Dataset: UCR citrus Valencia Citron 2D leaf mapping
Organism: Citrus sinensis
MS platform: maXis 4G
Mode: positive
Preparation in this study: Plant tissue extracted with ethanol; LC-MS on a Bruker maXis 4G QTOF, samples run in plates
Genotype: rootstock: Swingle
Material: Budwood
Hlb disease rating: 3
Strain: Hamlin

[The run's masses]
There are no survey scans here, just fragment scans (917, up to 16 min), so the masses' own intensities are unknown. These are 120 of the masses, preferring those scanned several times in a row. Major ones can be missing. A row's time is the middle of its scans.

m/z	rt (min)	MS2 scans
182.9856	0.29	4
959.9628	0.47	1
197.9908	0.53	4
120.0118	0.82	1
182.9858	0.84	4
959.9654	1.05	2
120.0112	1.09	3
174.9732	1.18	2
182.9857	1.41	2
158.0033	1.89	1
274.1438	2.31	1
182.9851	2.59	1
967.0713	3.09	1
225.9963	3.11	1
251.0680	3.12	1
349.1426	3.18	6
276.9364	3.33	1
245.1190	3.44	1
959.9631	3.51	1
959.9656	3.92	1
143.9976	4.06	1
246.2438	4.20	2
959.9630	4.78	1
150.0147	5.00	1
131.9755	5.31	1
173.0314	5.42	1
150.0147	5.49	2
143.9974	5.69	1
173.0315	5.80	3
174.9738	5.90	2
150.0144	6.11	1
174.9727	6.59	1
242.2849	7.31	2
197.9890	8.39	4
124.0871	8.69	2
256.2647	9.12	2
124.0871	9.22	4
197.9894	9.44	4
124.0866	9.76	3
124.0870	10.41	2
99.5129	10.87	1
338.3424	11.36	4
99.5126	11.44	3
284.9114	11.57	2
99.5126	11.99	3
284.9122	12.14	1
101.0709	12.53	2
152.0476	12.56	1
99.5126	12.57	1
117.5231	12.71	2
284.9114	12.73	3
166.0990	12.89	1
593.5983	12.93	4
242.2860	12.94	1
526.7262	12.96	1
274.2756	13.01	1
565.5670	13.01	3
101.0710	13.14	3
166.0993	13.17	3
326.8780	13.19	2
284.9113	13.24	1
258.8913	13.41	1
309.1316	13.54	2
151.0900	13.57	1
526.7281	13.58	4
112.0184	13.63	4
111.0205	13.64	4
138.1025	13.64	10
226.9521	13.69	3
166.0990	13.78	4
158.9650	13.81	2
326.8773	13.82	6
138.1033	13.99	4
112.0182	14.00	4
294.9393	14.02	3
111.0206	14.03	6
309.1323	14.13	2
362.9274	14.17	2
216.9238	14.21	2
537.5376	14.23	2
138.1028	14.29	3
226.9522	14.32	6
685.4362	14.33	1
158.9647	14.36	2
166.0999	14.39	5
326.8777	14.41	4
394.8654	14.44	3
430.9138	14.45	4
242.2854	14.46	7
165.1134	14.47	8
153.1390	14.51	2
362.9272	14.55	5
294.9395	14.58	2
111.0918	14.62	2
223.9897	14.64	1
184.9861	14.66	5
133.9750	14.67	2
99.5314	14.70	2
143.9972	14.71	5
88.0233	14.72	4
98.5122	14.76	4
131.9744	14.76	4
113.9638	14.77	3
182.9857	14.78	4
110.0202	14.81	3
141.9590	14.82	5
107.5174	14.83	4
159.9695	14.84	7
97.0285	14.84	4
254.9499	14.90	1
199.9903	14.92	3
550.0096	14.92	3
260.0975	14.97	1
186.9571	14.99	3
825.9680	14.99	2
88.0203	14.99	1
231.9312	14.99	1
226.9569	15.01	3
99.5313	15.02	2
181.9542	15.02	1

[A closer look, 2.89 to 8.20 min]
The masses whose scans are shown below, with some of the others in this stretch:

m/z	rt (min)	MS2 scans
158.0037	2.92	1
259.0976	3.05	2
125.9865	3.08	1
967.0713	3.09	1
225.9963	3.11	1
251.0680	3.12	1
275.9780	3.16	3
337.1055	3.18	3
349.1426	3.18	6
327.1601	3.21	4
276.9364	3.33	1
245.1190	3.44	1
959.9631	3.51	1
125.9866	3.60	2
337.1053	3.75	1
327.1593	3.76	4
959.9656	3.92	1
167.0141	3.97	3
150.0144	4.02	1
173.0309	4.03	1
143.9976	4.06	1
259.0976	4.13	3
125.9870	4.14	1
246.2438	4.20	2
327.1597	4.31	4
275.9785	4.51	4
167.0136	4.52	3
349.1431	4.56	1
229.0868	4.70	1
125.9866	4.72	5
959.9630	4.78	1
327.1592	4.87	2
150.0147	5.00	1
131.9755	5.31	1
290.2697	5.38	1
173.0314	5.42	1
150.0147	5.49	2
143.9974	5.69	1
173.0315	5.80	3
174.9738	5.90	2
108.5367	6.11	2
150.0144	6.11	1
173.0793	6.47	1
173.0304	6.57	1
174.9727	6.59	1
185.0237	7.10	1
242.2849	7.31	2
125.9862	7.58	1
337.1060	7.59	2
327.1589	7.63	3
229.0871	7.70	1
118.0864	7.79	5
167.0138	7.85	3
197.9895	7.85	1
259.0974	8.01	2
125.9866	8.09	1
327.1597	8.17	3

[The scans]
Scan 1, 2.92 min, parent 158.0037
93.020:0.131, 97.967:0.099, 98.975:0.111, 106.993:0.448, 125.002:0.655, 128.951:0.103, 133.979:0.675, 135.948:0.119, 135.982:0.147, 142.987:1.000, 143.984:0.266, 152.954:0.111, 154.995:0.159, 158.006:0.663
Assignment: Likely inorganic or metal-containing ion. Confidence 0.80.

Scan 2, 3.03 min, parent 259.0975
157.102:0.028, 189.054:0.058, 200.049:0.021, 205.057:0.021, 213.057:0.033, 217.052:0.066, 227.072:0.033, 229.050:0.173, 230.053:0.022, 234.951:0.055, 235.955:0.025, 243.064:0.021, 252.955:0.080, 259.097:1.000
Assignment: Tentative composition C15H15O4+.

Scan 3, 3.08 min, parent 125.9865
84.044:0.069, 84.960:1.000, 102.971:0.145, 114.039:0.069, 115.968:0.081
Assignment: Probably not a sample metabolite as such: calcium adduct ion, CaC3H4NO2+. Confidence 0.65.

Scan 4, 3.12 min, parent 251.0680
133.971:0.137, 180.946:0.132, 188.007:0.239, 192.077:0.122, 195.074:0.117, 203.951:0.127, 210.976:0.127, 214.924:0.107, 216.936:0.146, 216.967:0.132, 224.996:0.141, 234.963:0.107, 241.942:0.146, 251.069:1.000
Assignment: Ion formula C14H12NaO3+; adduct and structure open. Another ion of the same compound would help confirm this. Much of the strong signal is not assigned to this ion.

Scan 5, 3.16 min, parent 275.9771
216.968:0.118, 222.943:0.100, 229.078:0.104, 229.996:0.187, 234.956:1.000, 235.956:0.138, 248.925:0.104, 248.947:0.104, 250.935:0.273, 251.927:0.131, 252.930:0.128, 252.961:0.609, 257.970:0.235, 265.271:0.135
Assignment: Likely inorganic or metal-containing ion. This scan alone may not settle the call. Confidence 0.61.

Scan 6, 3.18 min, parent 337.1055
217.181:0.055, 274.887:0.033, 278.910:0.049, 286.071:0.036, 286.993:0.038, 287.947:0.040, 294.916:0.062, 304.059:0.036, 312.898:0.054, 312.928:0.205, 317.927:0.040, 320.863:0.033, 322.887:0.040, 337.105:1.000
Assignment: Tentative composition C20H17O5+. This scan alone may not settle the call.

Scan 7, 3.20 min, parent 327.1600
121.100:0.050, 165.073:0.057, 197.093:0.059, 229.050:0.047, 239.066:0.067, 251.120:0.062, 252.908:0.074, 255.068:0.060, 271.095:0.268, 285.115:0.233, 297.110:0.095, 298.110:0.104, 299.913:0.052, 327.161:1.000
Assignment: Ion formula C20H23O4+; adduct and structure open. This scan alone may not settle the call.

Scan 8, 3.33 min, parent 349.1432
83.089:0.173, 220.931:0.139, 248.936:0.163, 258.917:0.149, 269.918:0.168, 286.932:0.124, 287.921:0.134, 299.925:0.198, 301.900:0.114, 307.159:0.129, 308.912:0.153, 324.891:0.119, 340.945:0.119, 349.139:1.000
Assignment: Tentative composition C20H22NaO4+. Another ion of the same compound would help confirm this. Much of the strong signal is not assigned to this ion.

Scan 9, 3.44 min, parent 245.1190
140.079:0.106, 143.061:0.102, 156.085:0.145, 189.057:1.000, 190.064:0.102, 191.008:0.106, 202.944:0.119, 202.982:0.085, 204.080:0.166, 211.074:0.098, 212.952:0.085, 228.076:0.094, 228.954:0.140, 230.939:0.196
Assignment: Ion formula C15H17O3+; adduct and structure open. This scan alone may not settle the call. Much of the strong signal is not assigned to this ion.

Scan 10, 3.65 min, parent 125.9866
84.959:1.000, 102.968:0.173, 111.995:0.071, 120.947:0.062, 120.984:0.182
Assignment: Likely inorganic or metal-containing ion. Confidence 0.80.

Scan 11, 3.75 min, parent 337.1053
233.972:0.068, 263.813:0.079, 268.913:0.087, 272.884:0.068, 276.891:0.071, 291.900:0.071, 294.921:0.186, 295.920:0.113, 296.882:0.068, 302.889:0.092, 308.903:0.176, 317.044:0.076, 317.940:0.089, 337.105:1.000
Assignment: Tentative composition C20H17O5+. This scan alone may not settle the call.

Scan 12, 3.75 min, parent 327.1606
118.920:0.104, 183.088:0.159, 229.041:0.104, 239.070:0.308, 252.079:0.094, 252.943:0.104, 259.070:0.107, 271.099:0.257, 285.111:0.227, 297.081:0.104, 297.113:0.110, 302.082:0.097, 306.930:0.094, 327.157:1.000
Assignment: Tentative composition C20H23O4+.

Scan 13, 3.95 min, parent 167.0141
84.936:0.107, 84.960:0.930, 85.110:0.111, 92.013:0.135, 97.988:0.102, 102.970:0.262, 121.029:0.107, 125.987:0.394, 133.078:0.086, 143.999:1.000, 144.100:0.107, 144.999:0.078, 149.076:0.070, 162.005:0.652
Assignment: Probably not a sample metabolite as such: manganese adduct ion, MnC6H10NO+. Confidence 0.63.

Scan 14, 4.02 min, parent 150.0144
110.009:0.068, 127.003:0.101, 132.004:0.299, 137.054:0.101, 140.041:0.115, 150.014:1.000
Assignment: Precursor loses H2O to 132.004. No formula scored well. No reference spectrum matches.

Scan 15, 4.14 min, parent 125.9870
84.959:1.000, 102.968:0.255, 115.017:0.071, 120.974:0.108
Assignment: Likely inorganic or metal-containing ion. Confidence 0.80.

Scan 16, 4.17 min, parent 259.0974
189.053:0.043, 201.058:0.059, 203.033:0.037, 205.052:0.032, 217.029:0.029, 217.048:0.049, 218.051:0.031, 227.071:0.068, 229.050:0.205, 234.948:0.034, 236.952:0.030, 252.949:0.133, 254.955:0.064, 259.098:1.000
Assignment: Ion formula C15H15O4+; adduct and structure open.

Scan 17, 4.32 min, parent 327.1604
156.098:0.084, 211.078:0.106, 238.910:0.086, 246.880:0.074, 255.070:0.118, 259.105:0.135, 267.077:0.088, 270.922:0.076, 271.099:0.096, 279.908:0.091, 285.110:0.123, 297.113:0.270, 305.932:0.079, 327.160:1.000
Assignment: Tentative composition C20H23O4+. This scan alone may not settle the call.

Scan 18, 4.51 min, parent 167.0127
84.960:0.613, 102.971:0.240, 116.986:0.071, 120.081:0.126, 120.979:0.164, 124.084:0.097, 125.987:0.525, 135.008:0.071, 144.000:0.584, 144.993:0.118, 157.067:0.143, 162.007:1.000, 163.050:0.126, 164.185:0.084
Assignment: Probably not a sample metabolite as such: calcium adduct ion, CaC5H7N2O2+. Confidence 0.86.

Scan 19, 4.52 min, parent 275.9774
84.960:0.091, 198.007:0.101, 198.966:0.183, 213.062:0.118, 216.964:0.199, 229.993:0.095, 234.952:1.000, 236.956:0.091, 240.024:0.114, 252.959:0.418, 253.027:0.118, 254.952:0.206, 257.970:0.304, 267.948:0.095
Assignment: Likely inorganic or metal-containing ion. This scan alone may not settle the call. Confidence 0.77.

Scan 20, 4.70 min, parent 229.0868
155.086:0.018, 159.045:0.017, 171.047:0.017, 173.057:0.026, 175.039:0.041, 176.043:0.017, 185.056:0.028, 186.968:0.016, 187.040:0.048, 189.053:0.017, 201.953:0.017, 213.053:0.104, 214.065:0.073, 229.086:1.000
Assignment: Tentative composition C14H13O3+.

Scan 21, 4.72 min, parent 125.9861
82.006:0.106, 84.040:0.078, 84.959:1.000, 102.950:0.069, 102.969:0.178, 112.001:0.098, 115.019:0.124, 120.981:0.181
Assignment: Probably not a sample metabolite as such: calcium adduct ion, CaC3H4NO2+. Confidence 0.65.

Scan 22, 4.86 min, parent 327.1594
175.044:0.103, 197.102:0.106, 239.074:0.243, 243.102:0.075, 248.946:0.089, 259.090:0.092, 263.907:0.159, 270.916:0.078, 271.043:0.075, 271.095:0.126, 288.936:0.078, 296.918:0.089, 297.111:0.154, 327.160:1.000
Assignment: Tentative composition C20H23O4+. This scan alone may not settle the call.

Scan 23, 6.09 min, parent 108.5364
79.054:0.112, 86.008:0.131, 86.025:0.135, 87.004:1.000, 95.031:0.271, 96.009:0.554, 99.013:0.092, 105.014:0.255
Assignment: No formula scored well. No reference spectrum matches.

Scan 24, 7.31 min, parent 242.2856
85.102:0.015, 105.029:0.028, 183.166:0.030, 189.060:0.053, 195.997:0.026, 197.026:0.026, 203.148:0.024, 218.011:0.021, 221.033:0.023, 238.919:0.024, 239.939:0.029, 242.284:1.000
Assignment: Tentative composition C16H36N+. This scan alone may not settle the call.

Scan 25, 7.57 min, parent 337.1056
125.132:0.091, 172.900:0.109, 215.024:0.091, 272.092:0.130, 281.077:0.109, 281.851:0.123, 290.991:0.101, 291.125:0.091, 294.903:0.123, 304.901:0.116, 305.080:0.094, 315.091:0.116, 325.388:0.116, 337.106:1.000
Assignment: Tentative composition C18H18NaO5+. Another ion of the same compound would help confirm this.

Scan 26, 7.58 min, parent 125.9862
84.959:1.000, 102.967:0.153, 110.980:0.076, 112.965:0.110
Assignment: Likely inorganic or metal-containing ion. Confidence 0.80.

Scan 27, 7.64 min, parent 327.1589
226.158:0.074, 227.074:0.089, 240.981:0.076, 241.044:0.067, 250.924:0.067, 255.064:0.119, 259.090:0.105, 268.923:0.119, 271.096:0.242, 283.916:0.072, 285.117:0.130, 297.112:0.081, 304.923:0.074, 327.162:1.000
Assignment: Precursor loses C4H8 to 271.096. No formula scored well. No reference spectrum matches.

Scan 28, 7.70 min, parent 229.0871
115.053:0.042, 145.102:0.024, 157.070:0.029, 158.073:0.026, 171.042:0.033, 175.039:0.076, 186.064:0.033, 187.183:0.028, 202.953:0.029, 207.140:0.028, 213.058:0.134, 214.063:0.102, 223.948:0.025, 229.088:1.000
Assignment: Likely formula C14H12O3 ([M+H]+, ion C14H13O3+).

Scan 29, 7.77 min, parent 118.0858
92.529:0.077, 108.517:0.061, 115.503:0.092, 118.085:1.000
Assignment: Tentative composition C5H12NO2+. This scan alone may not settle the call.

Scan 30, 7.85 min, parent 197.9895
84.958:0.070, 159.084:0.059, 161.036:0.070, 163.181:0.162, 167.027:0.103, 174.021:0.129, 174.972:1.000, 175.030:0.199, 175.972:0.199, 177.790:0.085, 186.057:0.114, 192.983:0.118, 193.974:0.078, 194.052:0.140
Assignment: Likely inorganic or metal-containing ion. This scan alone may not settle the call. Confidence 0.73.

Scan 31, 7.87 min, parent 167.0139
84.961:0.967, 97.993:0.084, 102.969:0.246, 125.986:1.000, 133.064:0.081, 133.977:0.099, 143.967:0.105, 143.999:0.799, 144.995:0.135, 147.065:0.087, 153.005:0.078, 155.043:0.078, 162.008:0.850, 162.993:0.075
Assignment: Likely inorganic or metal-containing ion. Confidence 0.80.

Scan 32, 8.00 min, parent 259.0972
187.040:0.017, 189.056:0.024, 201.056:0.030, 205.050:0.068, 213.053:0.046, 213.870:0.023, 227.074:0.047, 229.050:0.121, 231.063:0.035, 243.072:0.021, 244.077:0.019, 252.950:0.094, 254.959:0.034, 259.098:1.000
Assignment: [M+H]+ of C15H14O4; a weak lead is Xanthoxyletin, COc1c2c(cc3oc(=O)ccc13)OC(C)(C)C=C2 or something close to it.

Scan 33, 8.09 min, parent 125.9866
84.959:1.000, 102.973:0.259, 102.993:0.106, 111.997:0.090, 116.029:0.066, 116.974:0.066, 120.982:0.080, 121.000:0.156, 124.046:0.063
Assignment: Probably not a sample metabolite as such: calcium adduct ion, CaC3H4NO2+. This scan alone may not settle the call. Confidence 0.86.

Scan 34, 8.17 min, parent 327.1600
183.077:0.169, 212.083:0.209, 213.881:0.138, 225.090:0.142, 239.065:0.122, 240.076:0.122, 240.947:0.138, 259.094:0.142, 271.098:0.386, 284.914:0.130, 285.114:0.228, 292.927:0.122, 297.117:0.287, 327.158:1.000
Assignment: Tentative composition C20H23O4+.

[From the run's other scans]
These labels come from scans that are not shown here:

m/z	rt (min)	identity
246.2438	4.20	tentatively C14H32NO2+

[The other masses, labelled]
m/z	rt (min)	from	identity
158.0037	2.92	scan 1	probably an inorganic or metal-containing ion
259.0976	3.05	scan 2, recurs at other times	tentatively C15H15O4+ (perhaps background, or a peak's tail)
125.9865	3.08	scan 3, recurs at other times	probably a calcium adduct ion (perhaps background, or a peak's tail)
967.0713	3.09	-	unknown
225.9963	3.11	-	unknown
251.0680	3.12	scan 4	probably C14H12NaO3+ (the spectrum may be mixed)
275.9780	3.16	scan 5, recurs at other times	probably an inorganic or metal-containing ion (perhaps background, or a peak's tail)
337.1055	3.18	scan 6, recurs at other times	tentatively C20H17O5+ (perhaps background, or a peak's tail)
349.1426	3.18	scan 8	tentatively C20H22NaO4+ (the spectrum may be mixed)
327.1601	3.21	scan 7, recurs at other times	probably C20H23O4+ (perhaps background, or a peak's tail)
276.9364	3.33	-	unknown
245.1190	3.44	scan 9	probably C15H17O3+ (the spectrum may be mixed)
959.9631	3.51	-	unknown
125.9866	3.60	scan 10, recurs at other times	probably an inorganic or metal-containing ion (perhaps background, or a peak's tail)
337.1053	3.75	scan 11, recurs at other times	tentatively C20H17O5+ (perhaps background, or a peak's tail)
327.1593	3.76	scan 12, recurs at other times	tentatively C20H23O4+ (perhaps background, or a peak's tail)
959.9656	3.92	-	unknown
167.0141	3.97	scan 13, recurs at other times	probably a manganese adduct ion (perhaps background, or a peak's tail)
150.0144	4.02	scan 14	unknown
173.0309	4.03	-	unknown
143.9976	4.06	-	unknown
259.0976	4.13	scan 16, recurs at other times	probably C15H15O4+ (perhaps background, or a peak's tail)
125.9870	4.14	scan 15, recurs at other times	probably an inorganic or metal-containing ion (perhaps background, or a peak's tail)
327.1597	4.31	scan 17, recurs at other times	tentatively C20H23O4+ (perhaps background, or a peak's tail)
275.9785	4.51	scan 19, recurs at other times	probably an inorganic or metal-containing ion (perhaps background, or a peak's tail)
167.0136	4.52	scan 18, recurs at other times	probably a calcium adduct ion (perhaps background, or a peak's tail)
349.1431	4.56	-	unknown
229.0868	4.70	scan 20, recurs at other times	tentatively C14H13O3+ (perhaps background, or a peak's tail)
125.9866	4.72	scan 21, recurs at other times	probably a calcium adduct ion (perhaps background, or a peak's tail)
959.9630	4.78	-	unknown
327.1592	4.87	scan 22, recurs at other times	tentatively C20H23O4+ (perhaps background, or a peak's tail)
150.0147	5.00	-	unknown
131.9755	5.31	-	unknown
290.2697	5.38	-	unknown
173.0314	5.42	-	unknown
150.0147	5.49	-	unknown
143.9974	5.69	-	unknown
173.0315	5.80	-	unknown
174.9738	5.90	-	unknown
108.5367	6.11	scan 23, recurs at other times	unknown (perhaps background, or a peak's tail)
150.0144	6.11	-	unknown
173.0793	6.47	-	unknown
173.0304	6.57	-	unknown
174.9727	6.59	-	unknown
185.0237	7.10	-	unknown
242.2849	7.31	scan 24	tentatively C16H36N+
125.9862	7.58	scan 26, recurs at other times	probably an inorganic or metal-containing ion (perhaps background, or a peak's tail)
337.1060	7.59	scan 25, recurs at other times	tentatively C18H18NaO5+ (perhaps background, or a peak's tail)
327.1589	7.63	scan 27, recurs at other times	unknown (perhaps background, or a peak's tail)
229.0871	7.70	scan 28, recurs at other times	probably C14H12O3 [M+H]+ (perhaps background, or a peak's tail)
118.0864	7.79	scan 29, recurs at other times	tentatively C5H12NO2+ (perhaps background, or a peak's tail)
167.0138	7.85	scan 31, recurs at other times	probably an inorganic or metal-containing ion (perhaps background, or a peak's tail)
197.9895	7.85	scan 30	probably an inorganic or metal-containing ion
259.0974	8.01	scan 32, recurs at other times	tentatively Xanthoxyletin or an isomer, C15H14O4 [M+H]+ (perhaps background, or a peak's tail)
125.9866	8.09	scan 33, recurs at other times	probably a calcium adduct ion (perhaps background, or a peak's tail)
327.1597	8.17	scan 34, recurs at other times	tentatively C20H23O4+ (perhaps background, or a peak's tail)